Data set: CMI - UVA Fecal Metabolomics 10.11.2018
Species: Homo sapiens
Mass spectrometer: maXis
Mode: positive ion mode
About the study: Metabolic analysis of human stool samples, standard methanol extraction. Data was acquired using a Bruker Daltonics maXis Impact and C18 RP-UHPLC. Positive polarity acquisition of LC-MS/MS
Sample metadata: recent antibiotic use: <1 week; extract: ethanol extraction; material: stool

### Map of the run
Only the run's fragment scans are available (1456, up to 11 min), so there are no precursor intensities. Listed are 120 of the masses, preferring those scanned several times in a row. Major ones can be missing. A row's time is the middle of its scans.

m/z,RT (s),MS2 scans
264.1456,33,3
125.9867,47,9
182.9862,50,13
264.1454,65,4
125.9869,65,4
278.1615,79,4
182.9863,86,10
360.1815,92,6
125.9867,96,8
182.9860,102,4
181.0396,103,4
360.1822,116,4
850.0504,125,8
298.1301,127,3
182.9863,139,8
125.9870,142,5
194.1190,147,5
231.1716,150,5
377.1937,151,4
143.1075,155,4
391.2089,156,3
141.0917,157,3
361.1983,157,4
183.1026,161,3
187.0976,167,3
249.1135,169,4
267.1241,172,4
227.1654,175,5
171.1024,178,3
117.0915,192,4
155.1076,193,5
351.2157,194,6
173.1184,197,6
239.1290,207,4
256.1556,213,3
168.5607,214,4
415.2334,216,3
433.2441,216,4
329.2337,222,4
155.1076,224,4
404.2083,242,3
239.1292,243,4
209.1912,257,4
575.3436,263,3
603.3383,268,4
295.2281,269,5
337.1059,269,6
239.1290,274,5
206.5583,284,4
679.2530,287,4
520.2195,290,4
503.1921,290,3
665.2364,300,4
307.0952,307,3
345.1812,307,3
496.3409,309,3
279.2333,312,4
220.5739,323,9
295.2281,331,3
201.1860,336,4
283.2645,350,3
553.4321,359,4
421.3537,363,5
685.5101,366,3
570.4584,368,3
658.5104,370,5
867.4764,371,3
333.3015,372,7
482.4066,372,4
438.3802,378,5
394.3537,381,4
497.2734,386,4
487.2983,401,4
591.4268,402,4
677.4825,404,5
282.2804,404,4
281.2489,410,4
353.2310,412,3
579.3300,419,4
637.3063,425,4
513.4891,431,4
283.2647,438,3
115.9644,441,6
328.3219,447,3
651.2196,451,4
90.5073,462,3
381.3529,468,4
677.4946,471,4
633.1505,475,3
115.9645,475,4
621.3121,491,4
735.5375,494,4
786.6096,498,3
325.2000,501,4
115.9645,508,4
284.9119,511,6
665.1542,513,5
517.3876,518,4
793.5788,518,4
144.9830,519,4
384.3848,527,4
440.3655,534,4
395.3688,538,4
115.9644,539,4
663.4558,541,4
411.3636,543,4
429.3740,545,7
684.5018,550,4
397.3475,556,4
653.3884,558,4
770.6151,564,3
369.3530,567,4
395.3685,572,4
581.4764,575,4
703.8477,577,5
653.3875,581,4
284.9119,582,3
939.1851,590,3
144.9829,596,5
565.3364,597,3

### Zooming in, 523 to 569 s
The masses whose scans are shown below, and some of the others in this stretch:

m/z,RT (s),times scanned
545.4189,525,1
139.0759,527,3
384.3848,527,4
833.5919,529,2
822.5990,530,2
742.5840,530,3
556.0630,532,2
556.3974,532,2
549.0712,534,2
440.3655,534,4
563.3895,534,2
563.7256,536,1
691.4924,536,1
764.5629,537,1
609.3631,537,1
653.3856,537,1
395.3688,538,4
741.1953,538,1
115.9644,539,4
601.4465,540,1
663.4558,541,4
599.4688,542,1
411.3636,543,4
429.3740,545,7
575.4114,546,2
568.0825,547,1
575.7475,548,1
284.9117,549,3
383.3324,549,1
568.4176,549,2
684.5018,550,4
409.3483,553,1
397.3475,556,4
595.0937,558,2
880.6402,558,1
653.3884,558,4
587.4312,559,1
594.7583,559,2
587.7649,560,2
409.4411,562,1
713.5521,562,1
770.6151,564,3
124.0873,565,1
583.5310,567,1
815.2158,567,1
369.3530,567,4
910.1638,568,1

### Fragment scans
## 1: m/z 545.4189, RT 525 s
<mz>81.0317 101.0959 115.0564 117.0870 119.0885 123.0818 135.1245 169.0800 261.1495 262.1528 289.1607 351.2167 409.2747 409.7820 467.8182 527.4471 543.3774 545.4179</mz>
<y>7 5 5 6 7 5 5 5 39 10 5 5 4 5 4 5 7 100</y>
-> Fragments with one fitting formula: 123.0818 C8H11O+. Formula: undetermined. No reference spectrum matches.

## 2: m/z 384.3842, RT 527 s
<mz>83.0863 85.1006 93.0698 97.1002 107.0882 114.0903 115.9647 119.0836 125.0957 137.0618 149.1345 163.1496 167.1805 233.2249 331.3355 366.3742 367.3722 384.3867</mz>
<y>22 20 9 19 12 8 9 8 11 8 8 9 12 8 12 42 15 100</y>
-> The ion is C24H50NO2+. (p = 0.98).
Peak formulas, by exact mass:
  m/z 384.3867 C24H50NO2+ precursor
  m/z 366.3742 C24H48NO+ loss of H2O
  m/z 331.3355 C24H43+ loss of 2 H2O + NH3
  m/z 167.1805 C12H23+
  m/z 163.1496 C12H19+
  m/z 125.0957 C8H13O+
  m/z 114.0903 C6H12NO+
  m/z 97.1002 C7H13+
  m/z 93.0698 C7H9+
  m/z 85.1006 C6H13+
  m/z 83.0863 C6H11+

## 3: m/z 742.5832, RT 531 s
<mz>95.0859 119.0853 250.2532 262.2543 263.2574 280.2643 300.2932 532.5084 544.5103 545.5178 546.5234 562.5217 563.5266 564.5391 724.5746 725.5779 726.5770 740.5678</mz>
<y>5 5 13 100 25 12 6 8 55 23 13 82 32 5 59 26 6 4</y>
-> The ion is C42H80NO9+. (p = 0.99). Class: Sphingolipids.
Peak formulas, by exact mass:
  m/z 724.5746 C42H78NO8+ loss of H2O
  m/z 564.5391 C36H70NO3+
  m/z 562.5217 C36H68NO3+
  m/z 546.5234 C36H68NO2+
  m/z 544.5103 C36H66NO2+
  m/z 532.5084 C35H66NO2+
  m/z 280.2643 C18H34NO+
  m/z 262.2543 C18H32N+
  m/z 250.2532 C17H32N+
  m/z 119.0853 C9H11+
  m/z 95.0859 C7H11+

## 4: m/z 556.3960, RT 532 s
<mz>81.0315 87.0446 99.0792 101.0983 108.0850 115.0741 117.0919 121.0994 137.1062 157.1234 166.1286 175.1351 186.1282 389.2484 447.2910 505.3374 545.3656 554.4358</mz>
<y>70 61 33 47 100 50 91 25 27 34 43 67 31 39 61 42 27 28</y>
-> Fragments with one fitting formula: 157.1234 C9H17O2+, 117.0919 C6H13O2+, 87.0446 C4H7O2+. Formula: undetermined. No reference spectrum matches.

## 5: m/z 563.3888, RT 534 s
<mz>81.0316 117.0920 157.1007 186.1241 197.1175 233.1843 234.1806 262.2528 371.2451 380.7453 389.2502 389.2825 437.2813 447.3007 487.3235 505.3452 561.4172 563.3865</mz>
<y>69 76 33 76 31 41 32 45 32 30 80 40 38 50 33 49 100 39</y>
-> Fragments with one fitting formula: 117.0920 C6H13O2+. Formula: undetermined. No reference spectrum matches.

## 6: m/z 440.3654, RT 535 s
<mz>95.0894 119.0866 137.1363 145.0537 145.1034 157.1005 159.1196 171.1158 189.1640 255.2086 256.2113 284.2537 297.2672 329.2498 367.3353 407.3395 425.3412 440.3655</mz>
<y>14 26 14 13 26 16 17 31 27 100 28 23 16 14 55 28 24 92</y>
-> Fragments with one fitting formula: 119.0866 C9H11+. Formula: undetermined. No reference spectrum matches.

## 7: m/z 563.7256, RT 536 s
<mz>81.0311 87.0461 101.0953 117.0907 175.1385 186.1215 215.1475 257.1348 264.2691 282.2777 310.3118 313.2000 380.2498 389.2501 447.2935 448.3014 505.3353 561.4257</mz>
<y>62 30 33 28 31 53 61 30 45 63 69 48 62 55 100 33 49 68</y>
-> Formula: undetermined. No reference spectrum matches.

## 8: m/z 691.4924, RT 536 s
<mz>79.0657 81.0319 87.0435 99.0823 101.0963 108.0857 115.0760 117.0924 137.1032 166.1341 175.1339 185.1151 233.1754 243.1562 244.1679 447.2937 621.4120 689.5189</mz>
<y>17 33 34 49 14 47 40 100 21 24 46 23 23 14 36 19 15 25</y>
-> Fragments with one fitting formula: 117.0924 C6H13O2+, 87.0435 C4H7O2+. Formula: undetermined. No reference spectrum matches.

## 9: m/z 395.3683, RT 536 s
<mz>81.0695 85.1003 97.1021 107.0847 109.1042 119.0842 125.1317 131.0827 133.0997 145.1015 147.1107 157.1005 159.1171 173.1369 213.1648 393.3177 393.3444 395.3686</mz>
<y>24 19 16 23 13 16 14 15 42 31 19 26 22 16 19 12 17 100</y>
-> The ion is C29H47+.

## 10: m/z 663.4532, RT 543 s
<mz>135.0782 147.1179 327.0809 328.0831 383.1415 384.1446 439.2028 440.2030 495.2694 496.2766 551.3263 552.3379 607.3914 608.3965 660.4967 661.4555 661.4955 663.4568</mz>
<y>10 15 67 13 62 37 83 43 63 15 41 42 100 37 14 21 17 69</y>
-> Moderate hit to Tris(2,4-di-tert-butylphenyl)phosphate, CC(C)(C)c1ccc(OP(=O)(Oc2ccc(C(C)(C)C)cc2C(C)(C)C)Oc2ccc(C(C)(C)C)cc2C(C)(C)C)c(C(C)(C)C)c1; C42H63O4P as [M+H]+. The formula is firmer than the structure. Belongs to Organic acids and derivatives / Organic phosphoric acids and derivatives.
Peak formulas, by exact mass:
  m/z 663.4568 C42H64O4P+ precursor
  m/z 607.3914 C38H56O4P+ loss of C4H8
  m/z 552.3379 C34H49O4P+•
  m/z 551.3263 C34H48O4P+
  m/z 496.2766 C30H41O4P+•
  m/z 495.2694 C30H40O4P+
  m/z 439.2028 C26H32O4P+
  m/z 383.1415 C22H24O4P+

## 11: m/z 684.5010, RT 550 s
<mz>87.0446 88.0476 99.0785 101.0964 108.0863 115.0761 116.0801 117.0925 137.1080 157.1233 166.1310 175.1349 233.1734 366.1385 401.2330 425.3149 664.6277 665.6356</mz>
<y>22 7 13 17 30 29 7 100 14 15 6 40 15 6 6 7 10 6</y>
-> Fragments with one fitting formula: 157.1233 C9H17O2+, 137.1080 C8H13N2+, 87.0446 C4H7O2+. Formula: undetermined. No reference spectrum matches.

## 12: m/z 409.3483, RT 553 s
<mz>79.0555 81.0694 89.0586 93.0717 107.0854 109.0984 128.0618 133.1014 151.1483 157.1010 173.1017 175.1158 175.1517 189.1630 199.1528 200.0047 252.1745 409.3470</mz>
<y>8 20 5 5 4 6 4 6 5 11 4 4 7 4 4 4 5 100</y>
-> Fragments with one fitting formula: 157.1010 C12H13+, 151.1483 C11H19+, 133.1014 C10H13+, 107.0854 C8H11+, 89.0586 C4H9O2+, 79.0555 C6H7+. Formula: undetermined. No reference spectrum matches.

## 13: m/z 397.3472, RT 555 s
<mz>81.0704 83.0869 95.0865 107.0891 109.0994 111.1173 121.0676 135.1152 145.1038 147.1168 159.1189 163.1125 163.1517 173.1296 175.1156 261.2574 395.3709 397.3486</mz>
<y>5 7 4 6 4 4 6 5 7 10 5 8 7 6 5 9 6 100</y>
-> The ion is C28H45O+.

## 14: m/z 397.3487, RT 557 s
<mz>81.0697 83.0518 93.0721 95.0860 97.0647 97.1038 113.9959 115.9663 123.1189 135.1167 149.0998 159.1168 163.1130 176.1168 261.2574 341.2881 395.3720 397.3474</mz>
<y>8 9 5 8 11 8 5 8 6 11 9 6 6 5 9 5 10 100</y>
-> The ion is C28H45O+.

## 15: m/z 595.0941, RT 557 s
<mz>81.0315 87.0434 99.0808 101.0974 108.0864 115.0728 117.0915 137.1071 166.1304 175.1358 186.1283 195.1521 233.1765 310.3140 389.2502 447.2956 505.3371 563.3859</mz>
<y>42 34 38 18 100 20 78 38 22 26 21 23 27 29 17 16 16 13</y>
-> Fragments with one fitting formula: 137.1071 C8H13N2+, 101.0974 C6H13O+, 87.0434 C4H7O2+. Formula: undetermined. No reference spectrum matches.

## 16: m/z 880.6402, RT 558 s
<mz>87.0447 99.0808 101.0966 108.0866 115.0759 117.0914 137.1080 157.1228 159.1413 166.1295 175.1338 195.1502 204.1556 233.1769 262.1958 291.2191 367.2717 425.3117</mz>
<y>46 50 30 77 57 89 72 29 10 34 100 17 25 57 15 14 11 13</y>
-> Fragments with one fitting formula: 137.1080 C8H13N2+, 87.0447 C4H7O2+. Formula: undetermined. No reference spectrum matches.

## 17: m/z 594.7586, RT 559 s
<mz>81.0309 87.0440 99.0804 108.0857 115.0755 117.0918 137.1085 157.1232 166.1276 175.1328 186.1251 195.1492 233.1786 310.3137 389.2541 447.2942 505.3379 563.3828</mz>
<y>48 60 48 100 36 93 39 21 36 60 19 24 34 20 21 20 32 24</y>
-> Fragments with one fitting formula: 157.1232 C9H17O2+, 137.1085 C8H13N2+, 117.0918 C6H13O2+, 87.0440 C4H7O2+. Formula: undetermined. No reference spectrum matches.

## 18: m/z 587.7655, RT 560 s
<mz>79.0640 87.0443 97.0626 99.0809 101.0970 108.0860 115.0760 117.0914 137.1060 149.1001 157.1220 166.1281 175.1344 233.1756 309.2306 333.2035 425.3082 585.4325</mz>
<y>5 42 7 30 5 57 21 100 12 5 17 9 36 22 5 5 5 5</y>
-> Fragments with one fitting formula: 101.0970 C6H13O+, 87.0443 C4H7O2+. Formula: undetermined. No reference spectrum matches.

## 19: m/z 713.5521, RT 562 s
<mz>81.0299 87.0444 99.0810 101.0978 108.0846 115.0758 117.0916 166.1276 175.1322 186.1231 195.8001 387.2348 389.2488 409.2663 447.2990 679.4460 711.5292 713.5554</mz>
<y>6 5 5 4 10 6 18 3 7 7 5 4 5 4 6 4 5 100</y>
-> Fragments with one fitting formula: 87.0444 C4H7O2+. Formula: undetermined. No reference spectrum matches.

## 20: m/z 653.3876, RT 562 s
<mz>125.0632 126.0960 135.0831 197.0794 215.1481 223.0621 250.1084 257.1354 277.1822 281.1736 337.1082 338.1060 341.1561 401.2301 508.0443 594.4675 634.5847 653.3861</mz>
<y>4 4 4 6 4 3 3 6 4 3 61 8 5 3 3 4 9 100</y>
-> Ion formula probably C35H57O11+. A better scan would help confirm this. (p = 0.73).
Peak formulas, by exact mass:
  m/z 653.3861 C35H57O11+ precursor
  m/z 401.2301 C24H33O5+
  m/z 341.1561 C24H21O2+
  m/z 337.1082 C20H17O5+
  m/z 281.1736 C16H25O4+
  m/z 277.1822 C17H25O3+
  m/z 223.0621 C11H11O5+

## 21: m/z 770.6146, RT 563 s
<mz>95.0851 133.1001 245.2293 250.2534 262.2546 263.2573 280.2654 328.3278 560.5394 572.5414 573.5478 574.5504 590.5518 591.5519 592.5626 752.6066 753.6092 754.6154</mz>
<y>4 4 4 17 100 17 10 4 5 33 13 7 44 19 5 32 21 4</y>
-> The ion is C44H84NO9+. (p = 1.00). Class: Sphingolipids.
Peak formulas, by exact mass:
  m/z 753.6092 C44H83NO8+•
  m/z 752.6066 C44H82NO8+ loss of H2O
  m/z 591.5519 C42H71O+
  m/z 590.5518 C38H72NO3+
  m/z 573.5478 C35H73O5+
  m/z 572.5414 C38H70NO2+
  m/z 560.5394 C37H70NO2+
  m/z 280.2654 C18H34NO+
  m/z 262.2546 C18H32N+
  m/z 250.2534 C17H32N+
  m/z 133.1001 C10H13+

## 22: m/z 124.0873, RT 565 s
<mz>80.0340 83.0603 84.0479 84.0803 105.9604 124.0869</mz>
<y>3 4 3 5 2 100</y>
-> The ion is C6H10N3+. (p = 1.00).
Peak formulas, by exact mass:
  m/z 124.0869 C6H10N3+ precursor
  m/z 84.0803 C5H10N+ loss of CN2
  m/z 83.0603 C4H7N2+ loss of C2H3N

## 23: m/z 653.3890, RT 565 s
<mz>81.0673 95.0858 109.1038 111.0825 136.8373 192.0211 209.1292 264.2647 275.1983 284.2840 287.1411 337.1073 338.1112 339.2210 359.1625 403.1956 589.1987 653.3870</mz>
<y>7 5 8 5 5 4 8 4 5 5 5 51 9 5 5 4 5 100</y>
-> Ion formula probably C35H57O11+. A better scan would help confirm this. (p = 0.72).
Peak formulas, by exact mass:
  m/z 653.3870 C35H57O11+ precursor
  m/z 403.1956 C19H31O9+
  m/z 359.1625 C24H23O3+
  m/z 337.1073 C20H17O5+
  m/z 95.0858 C7H11+

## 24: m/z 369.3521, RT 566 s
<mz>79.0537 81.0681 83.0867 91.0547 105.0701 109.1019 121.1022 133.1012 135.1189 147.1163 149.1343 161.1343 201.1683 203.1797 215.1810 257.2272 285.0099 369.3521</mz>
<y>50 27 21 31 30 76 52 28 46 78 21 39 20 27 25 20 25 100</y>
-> The ion is C27H45+. (p = 1.00). Class: Steroids and steroid derivatives.
Peak formulas, by exact mass:
  m/z 369.3521 C27H45+ precursor
  m/z 257.2272 C19H29+
  m/z 215.1810 C16H23+
  m/z 203.1797 C15H23+
  m/z 147.1163 C11H15+
  m/z 133.1012 C10H13+
  m/z 121.1022 C9H13+
  m/z 109.1019 C8H13+
  m/z 105.0701 C8H9+
  m/z 91.0547 C7H7+
  m/z 83.0867 C6H11+
  m/z 79.0537 C6H7+

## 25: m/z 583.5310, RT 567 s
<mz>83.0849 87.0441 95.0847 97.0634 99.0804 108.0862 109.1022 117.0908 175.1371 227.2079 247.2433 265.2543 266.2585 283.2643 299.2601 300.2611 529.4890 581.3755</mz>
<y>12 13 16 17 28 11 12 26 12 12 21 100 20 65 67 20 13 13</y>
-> Ion formula probably C36H71O5+. (p = 0.83).
Chance of each structure for C36H70O5 [M+H]+:
  2-(2-hexadecanoyloxyethoxy)ethyl hexadecanoate, CCCCCCCCCCCCCCCC(=O)OCCOCCOC(=O)CCCCCCCCCCCCCCC (0.05)
  12-(7-hydroxyoctadecanoyloxy)octadecanoic acid, CCCCCCCCCCCC(O)CCCCCC(=O)OC(CCCCCC)CCCCCCCCCCC(=O)O (0.04)
  12-(12-hydroxyoctadecanoyloxy)octadecanoic acid, CCCCCCC(O)CCCCCCCCCCC(=O)OC(CCCCCC)CCCCCCCCCCC(=O)O (0.03)
  something else (0.88)
Peak formulas, by exact mass:
  m/z 299.2601 C18H35O3+
  m/z 283.2643 C18H35O2+
  m/z 265.2543 C18H33O+
  m/z 247.2433 C18H31+
  m/z 117.0908 C6H13O2+
  m/z 109.1022 C8H13+
  m/z 99.0804 C6H11O+
  m/z 95.0847 C7H11+
  m/z 87.0441 C4H7O2+
  m/z 83.0849 C6H11+

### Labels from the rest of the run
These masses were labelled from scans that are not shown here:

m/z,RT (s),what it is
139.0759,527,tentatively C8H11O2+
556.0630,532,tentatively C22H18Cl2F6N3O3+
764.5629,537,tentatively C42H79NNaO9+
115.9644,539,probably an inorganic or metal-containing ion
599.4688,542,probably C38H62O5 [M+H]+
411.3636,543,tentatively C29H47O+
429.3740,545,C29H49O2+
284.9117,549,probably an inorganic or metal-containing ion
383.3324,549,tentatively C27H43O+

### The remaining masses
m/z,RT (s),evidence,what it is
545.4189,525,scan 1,not assigned
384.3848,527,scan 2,C24H50NO2+
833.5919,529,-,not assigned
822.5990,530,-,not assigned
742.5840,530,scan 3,C42H80NO9+
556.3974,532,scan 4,not assigned
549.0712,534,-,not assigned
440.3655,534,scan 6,not assigned
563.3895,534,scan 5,not assigned
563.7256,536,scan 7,not assigned
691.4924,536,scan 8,not assigned
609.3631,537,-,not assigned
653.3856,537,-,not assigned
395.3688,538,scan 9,probably C29H47+
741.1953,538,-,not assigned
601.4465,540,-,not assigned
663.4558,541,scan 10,"tentatively Tris(2,4-di-tert-butylphenyl)phosphate or an isomer, C42H63O4P [M+H]+, usually a lab contaminant"
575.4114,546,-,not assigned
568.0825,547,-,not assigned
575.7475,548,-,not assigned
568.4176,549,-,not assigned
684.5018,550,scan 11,not assigned
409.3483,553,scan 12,not assigned
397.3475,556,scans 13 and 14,probably C28H45O+
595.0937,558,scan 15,not assigned
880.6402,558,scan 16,not assigned
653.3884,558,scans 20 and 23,tentatively C35H57O11+
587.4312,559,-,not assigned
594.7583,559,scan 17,not assigned
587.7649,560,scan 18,not assigned
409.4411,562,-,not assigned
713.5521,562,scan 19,not assigned
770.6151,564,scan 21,C44H84NO9+
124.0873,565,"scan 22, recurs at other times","C6H10N3+ (perhaps background, or a peak's tail)"
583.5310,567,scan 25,tentatively C36H71O5+
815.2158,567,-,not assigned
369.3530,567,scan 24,C27H45+
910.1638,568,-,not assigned